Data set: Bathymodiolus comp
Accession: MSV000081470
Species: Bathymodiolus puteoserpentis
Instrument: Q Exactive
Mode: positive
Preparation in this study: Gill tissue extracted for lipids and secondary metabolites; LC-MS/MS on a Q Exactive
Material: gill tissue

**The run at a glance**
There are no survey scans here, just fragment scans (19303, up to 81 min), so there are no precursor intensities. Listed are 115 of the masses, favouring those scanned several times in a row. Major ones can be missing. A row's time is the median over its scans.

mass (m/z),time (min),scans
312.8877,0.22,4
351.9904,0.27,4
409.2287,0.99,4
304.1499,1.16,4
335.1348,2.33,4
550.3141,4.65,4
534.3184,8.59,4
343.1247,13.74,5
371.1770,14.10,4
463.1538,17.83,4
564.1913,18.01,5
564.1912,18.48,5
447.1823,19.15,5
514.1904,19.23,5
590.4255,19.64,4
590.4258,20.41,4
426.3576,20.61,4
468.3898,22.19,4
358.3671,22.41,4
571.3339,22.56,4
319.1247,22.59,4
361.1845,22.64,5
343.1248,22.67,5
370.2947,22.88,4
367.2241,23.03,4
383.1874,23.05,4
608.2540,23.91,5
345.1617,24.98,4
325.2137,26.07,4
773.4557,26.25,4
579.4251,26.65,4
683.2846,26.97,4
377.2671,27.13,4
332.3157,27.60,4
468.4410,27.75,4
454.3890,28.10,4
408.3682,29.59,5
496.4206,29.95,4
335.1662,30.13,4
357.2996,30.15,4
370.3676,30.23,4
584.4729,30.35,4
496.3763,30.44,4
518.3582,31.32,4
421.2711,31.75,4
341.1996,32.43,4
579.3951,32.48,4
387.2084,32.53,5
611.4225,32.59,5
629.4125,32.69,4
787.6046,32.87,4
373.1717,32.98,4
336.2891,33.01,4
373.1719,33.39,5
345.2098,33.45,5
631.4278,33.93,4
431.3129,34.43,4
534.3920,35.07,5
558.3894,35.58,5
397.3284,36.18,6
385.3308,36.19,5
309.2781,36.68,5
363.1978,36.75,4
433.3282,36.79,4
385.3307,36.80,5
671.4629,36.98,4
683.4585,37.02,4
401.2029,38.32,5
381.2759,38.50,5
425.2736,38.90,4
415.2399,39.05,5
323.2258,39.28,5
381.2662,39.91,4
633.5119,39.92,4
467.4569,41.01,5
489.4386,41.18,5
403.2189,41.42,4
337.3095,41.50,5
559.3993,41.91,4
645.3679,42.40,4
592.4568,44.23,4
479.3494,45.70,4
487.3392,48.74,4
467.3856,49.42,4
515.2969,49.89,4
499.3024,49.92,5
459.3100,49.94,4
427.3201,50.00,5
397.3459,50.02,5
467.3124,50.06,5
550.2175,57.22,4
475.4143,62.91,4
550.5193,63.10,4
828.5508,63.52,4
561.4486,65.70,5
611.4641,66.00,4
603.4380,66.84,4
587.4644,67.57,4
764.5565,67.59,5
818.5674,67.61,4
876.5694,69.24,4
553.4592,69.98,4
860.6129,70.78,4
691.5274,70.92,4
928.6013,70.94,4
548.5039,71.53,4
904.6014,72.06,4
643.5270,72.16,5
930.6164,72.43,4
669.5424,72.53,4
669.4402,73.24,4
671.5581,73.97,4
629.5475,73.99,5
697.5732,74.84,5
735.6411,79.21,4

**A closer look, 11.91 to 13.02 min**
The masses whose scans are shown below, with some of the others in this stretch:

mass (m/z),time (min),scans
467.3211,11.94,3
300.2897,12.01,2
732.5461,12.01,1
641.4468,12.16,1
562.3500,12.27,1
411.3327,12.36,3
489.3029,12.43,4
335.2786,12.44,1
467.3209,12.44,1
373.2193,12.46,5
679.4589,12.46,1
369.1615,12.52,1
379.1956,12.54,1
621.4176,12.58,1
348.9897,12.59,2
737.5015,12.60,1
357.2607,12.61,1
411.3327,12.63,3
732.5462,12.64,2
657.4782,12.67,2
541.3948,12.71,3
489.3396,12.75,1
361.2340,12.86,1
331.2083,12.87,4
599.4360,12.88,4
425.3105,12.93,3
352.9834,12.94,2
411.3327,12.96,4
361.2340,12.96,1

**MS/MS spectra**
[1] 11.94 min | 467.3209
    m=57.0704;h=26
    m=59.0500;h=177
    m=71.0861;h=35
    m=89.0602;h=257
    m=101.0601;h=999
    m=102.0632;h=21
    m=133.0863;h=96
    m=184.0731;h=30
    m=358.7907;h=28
Composition C23H47O9+; not identified further.
Annotated peaks: 59.0500 C3H7O+; 89.0602 C4H9O2+; 101.0601 C5H9O2+; 133.0863 C6H13O3+

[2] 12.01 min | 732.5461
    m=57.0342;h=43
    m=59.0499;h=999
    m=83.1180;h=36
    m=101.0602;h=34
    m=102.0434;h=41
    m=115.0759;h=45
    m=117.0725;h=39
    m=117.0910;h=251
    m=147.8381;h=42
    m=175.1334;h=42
PPG (12), CC(O)COC(C)COC(C)COC(C)COC(C)COC(C)COC(C)COC(C)COC(C)COC(C)COC(C)COC(C)CO; C36H74O13, [M+NH4]+. No standard was run. Class: Organooxygen compounds.
Annotated peaks: 57.0342 C3H5O+; 59.0499 C3H7O+; 115.0759 C6H11O2+; 117.0910 C6H13O2+; 175.1334 C9H19O3+
Possible structures for C36H74O13 [M+NH4]+ (probability): PPG (12), CC(O)COC(C)COC(C)COC(C)COC(C)COC(C)COC(C)COC(C)COC(C)COC(C)COC(C)COC(C)CO (0.94); something else (0.06)

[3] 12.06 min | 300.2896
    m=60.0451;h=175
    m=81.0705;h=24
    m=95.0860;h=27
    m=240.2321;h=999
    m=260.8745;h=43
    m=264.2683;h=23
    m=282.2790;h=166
C18H38NO2+; most likely C18H37NO2 as [M+H]+. No structure assigned.
Annotated peaks: 60.0451 C2H6NO+; 240.2321 C15H30NO+ loss of C3H8O; 282.2790 C18H36NO+ loss of H2O

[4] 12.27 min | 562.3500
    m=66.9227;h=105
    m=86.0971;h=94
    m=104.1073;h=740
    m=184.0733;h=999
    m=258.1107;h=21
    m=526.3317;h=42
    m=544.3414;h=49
Likely the lipid PC 20:2 (C28H52NO8P, [M+H]+).
Annotated peaks: 86.0971 C5H12N+; 104.1073 C5H14NO+; 184.0733 C5H15NO4P+; 526.3317 C28H49NO6P+ loss of 2 H2O; 544.3414 C28H51NO7P+ loss of H2O

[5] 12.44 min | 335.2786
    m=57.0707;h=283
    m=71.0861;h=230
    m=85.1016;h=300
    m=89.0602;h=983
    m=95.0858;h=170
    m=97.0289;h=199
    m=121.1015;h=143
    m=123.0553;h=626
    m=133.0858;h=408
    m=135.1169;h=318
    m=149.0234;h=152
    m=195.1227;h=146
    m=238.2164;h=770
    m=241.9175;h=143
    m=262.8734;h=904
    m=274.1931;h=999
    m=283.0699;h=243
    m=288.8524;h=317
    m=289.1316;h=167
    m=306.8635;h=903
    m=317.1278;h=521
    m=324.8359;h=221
Tentative composition C18H39O5+. Much of the strong signal is not assigned to this ion.

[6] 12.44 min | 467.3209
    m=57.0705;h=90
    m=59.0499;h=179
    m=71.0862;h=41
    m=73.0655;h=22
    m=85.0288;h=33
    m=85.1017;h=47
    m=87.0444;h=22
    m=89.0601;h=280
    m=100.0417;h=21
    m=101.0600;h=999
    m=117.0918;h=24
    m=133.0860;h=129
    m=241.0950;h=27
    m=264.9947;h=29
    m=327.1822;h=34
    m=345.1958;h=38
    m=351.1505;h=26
C23H47O9+; most likely C23H46O9 as [M+H]+. No structure assigned.
Annotated peaks: 57.0705 C4H9+; 59.0499 C3H7O+; 71.0862 C5H11+; 85.1017 C6H13+; 89.0601 C4H9O2+; 101.0600 C5H9O2+; 133.0860 C6H13O3+
Possible structures for C23H46O9 [M+H]+ (probability): CC(=O)OC(C)COC(C)COC(C)COC(C)COC(C)COC(C)COC(C)CO (in silico) (0.10); CC(=O)OCC(C)OCC(C)OCC(C)OCC(C)OCC(C)OCC(C)OCC(C)O (in silico) (0.04); something else (0.86)

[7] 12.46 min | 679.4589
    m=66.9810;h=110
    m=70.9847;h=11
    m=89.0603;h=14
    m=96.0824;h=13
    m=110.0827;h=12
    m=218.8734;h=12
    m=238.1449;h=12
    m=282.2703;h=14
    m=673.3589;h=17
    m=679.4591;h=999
Composition C33H68NaO12+; not identified further. This ion alone may not settle the call.

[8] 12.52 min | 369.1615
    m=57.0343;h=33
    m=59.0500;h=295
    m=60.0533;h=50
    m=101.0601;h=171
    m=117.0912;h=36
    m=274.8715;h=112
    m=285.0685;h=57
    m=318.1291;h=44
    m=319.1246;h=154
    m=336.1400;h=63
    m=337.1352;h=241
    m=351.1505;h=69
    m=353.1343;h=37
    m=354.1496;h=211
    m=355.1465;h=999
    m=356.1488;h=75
Tentative formulas, best first: C21H22FN2O3+ 0.84; C12H25N4O9+ 0.15. If right, neutral C21H21FN2O3, [M+H]+. Assuming C21H22FN2O3+: peaks explained: 355.1465 C20H20FN2O3+, 351.1505 C21H20FN2O2+, 337.1352 C20H18FN2O2+, 319.1246 C20H16FN2O+, 285.0685 C15H10FN2O3+, 101.0601 C5H9O2+, 59.0500 C3H7O+. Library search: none.

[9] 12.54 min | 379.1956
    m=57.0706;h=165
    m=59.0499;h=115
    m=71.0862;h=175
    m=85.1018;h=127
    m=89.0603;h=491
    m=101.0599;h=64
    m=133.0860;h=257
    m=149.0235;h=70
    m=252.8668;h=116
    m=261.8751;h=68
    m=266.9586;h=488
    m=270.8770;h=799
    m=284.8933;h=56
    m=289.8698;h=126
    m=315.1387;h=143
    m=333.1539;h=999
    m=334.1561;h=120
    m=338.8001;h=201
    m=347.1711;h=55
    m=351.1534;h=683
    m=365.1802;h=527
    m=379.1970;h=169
Mass differences fit C2H6O to 333.1539. Fragments with one fitting formula: 133.0860 C6H13O3+, 101.0599 C5H9O2+, 89.0603 C4H9O2+, 85.1018 C6H13+, 71.0862 C5H11+, 59.0499 C3H7O+. No formula scored well. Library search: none.

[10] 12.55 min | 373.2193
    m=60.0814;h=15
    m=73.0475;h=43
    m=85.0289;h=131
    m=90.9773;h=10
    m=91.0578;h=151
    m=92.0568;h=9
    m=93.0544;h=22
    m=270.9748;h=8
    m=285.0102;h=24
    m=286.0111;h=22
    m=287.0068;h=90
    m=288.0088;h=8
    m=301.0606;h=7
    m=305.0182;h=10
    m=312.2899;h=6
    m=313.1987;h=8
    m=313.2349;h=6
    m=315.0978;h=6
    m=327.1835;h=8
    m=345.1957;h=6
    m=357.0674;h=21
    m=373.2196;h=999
Fragments with one fitting formula: 93.0544 C3H9O3+, 85.0289 C4H5O2+, 60.0814 C3H10N+. No formula scored well. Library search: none.

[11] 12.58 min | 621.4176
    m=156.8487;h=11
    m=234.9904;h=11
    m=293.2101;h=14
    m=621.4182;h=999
Composition C30H62NaO11+; not identified further. This ion alone may not settle the call.

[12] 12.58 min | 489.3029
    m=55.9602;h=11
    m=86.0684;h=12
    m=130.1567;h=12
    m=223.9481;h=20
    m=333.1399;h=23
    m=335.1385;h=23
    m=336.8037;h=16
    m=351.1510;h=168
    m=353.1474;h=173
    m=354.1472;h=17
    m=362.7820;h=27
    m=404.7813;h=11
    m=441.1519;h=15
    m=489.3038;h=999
Composition C23H46NaO9+; not identified further. This ion alone may not settle the call.

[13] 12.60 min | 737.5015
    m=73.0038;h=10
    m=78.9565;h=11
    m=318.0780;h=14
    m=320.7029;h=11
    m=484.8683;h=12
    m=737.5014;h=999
Composition C36H74NaO13+; not identified further. This ion alone may not settle the call.

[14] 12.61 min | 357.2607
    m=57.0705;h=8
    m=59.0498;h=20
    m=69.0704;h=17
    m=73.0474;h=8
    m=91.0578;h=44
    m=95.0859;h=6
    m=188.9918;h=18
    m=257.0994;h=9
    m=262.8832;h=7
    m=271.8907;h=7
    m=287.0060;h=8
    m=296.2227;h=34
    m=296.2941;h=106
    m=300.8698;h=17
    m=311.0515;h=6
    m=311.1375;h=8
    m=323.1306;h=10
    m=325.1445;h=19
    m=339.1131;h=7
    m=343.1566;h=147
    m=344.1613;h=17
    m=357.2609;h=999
Fragments with one fitting formula: 69.0704 C5H9+, 59.0498 C3H7O+, 57.0705 C4H9+. No formula scored well. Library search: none.

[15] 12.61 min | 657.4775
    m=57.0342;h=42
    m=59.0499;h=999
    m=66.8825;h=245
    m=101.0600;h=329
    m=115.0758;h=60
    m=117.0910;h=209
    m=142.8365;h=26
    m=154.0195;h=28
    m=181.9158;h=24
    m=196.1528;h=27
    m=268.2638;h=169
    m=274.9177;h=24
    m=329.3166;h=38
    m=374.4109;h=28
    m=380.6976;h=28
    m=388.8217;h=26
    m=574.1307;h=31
[M+H]+ of C33H68O12; a weak lead is PPG (11), CC(O)COC(C)COC(C)COC(C)COC(C)COC(C)COC(C)COC(C)COC(C)COC(C)COC(C)CO or something close to it. The call may need more than this one scan.
Annotated peaks: 57.0342 C3H5O+; 59.0499 C3H7O+; 101.0600 C5H9O2+; 115.0758 C6H11O2+; 117.0910 C6H13O2+
Possible structures for C33H68O12 [M+H]+ (probability): PPG (11), CC(O)COC(C)COC(C)COC(C)COC(C)COC(C)COC(C)COC(C)COC(C)COC(C)COC(C)CO (0.37); something else (0.63)

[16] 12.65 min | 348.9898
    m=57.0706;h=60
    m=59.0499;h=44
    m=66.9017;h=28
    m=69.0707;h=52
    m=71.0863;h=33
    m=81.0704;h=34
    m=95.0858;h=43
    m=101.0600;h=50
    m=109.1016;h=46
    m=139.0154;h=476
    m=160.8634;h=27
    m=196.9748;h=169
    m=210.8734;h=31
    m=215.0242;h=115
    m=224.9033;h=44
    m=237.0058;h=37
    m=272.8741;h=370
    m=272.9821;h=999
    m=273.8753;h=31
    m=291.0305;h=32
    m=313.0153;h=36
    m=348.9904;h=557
[M+Na]+ of C9H18Cl3O4P; probably Tris(1-chloro-2-propyl)phosphate, CC(CCl)OP(=O)(OC(C)CCl)OC(C)CCl or a near isomer.

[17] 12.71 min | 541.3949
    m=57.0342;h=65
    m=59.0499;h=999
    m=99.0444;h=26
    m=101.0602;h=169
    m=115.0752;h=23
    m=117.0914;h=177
[M+H]+ of C27H56O10, probably PPG (9), CC(O)COC(C)COC(C)COC(C)COC(C)COC(C)COC(C)COC(C)COC(C)CO. Class: Organooxygen compounds.
Annotated peaks: 57.0342 C3H5O+; 59.0499 C3H7O+; 101.0602 C5H9O2+; 117.0914 C6H13O2+
Possible structures for C27H56O10 [M+H]+ (probability): PPG (9), CC(O)COC(C)COC(C)COC(C)COC(C)COC(C)COC(C)COC(C)COC(C)CO (0.71); something else (0.29)

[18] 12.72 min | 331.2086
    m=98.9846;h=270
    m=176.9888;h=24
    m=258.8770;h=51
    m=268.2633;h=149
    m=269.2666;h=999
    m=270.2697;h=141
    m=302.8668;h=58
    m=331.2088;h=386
Composition C15H32NaO6+; not identified further. This ion alone may not settle the call. Much of the strong signal is not assigned to this ion.

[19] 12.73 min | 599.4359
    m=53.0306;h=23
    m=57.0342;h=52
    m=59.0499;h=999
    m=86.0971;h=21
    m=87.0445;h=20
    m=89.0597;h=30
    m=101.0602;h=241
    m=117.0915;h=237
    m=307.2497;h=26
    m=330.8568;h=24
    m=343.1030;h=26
[M+H]+ of C30H62O11; a weak lead is CC(O)COC(C)COC(C)COC(C)COC(C)COCC(C)OCC(C)OCC(C)OCC(C)OCC(C)O or something close to it.
Annotated peaks: 57.0342 C3H5O+; 59.0499 C3H7O+; 101.0602 C5H9O2+; 117.0915 C6H13O2+

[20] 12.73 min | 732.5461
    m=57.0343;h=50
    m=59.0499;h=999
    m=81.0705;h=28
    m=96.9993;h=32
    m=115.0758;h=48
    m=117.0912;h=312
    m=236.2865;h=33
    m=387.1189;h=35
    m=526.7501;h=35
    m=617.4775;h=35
PPG (12), CC(O)COC(C)COC(C)COC(C)COC(C)COC(C)COC(C)COC(C)COC(C)COC(C)COC(C)COC(C)CO; C36H74O13, [M+NH4]+. No standard was run. Class: Organooxygen compounds.
Annotated peaks: 57.0343 C3H5O+; 59.0499 C3H7O+; 115.0758 C6H11O2+; 117.0912 C6H13O2+
Possible structures for C36H74O13 [M+NH4]+ (probability): PPG (12), CC(O)COC(C)COC(C)COC(C)COC(C)COC(C)COC(C)COC(C)COC(C)COC(C)COC(C)COC(C)CO (0.93); something else (0.07)

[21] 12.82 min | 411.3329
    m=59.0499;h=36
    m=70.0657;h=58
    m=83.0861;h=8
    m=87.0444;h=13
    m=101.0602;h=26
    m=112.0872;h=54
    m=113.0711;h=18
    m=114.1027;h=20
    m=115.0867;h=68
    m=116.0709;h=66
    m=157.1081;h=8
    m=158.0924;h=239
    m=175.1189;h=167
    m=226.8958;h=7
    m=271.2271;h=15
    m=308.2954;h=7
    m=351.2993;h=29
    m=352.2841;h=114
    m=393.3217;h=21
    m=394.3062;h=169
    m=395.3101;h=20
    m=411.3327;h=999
A weak lead: FA 16:1 amide of arginine, C22H42N4O3, [M+H]+.
Annotated peaks: 59.0499 C3H7O+; 70.0657 C4H8N+; 87.0444 C4H7O2+; 101.0602 C5H9O2+; 112.0872 C5H10N3+; 113.0711 C5H9N2O+; 114.1027 C5H12N3+; 115.0867 C5H11N2O+; 116.0709 C5H10NO2+; 158.0924 C6H12N3O2+; 175.1189 C6H15N4O2+; 271.2271 C16H31O3+; 352.2841 C19H36N4O2+•; 394.3062 C22H40N3O3+ loss of NH3; 411.3327 C22H43N4O3+ (precursor)

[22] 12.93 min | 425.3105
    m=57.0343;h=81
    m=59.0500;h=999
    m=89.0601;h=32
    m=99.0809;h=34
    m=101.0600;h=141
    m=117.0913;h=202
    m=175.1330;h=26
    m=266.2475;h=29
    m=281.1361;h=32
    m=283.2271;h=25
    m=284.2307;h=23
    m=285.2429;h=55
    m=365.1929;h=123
[M+H]+ of C21H44O8, probably PPG (7), CC(O)COC(C)COC(C)COC(C)COC(C)COC(C)COC(C)CO. Class: Organooxygen compounds.
Annotated peaks: 57.0343 C3H5O+; 59.0500 C3H7O+; 101.0600 C5H9O2+; 117.0913 C6H13O2+
Possible structures for C21H44O8 [M+H]+ (probability): PPG (7), CC(O)COC(C)COC(C)COC(C)COC(C)COC(C)COC(C)CO (0.71); something else (0.29)

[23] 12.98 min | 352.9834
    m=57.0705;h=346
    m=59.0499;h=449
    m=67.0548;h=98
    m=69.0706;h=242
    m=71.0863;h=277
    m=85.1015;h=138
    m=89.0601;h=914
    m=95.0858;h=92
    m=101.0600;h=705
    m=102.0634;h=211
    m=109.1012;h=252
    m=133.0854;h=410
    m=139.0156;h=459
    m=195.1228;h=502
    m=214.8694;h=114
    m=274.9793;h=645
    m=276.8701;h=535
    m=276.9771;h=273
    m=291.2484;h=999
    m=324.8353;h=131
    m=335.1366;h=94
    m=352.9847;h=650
Fragments with one fitting formula: 109.1012 C8H13+, 101.0600 C5H9O2+, 95.0858 C7H11+, 89.0601 C4H9O2+, 85.1015 C6H13+, 71.0863 C5H11+, 69.0706 C5H9+, 67.0548 C5H7+, 59.0499 C3H7O+, 57.0705 C4H9+. No formula scored well. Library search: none.

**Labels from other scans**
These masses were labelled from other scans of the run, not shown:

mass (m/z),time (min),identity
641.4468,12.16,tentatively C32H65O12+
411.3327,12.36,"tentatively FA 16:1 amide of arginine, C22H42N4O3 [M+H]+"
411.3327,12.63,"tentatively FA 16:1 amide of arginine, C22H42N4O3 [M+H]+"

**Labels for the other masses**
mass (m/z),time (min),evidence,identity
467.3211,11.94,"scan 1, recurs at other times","C23H47O9+ (perhaps background, or a peak's tail)"
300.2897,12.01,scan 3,probably C18H37NO2 [M+H]+
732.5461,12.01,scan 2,"PPG (12), C36H74O13 [M+NH4]+, usually a lab contaminant"
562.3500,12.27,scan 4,"likely PC 20:2, C28H52NO8P [M+H]+"
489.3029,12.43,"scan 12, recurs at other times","probably C23H46NaO9+ (perhaps background, or a peak's tail)"
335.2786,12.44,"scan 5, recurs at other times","tentatively C18H39O5+ (the spectrum may be mixed) (perhaps background, or a peak's tail)"
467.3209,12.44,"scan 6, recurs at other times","probably C23H46O9 [M+H]+ (perhaps background, or a peak's tail)"
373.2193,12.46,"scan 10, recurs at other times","unassigned (perhaps background, or a peak's tail)"
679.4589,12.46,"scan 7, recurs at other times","probably C33H68NaO12+ (perhaps background, or a peak's tail)"
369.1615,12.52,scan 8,unassigned
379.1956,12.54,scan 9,unassigned
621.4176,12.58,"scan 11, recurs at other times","probably C30H62NaO11+ (perhaps background, or a peak's tail)"
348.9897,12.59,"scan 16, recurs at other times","likely Tris(1-chloro-2-propyl)phosphate or an isomer, C9H18Cl3O4P [M+Na]+, usually a lab contaminant (perhaps background, or a peak's tail)"
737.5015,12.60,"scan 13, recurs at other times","probably C36H74NaO13+ (perhaps background, or a peak's tail)"
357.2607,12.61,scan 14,unassigned
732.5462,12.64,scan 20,"PPG (12), C36H74O13 [M+NH4]+, usually a lab contaminant"
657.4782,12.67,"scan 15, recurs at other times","tentatively PPG (11) or an isomer, C33H68O12 [M+H]+, usually a lab contaminant (perhaps background, or a peak's tail)"
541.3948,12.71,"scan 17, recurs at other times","likely PPG (9), C27H56O10 [M+H]+, usually a lab contaminant (perhaps background, or a peak's tail)"
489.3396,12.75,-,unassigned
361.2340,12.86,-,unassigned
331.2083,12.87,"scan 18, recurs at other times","probably C15H32NaO6+ (the spectrum may be mixed) (perhaps background, or a peak's tail)"
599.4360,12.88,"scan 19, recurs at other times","tentatively CC(O)COC(C)COC(C)COC(C)COC(C)COCC(C)OCC(C)OCC(C)OCC(C)OCC(C)O or an isomer, C30H62O11 [M+H]+, usually a lab contaminant (perhaps background, or a peak's tail)"
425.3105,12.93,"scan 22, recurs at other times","likely PPG (7), C21H44O8 [M+H]+, usually a lab contaminant (perhaps background, or a peak's tail)"
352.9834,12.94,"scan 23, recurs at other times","unassigned (perhaps background, or a peak's tail)"
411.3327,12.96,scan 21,"tentatively FA 16:1 amide of arginine, C22H42N4O3 [M+H]+"
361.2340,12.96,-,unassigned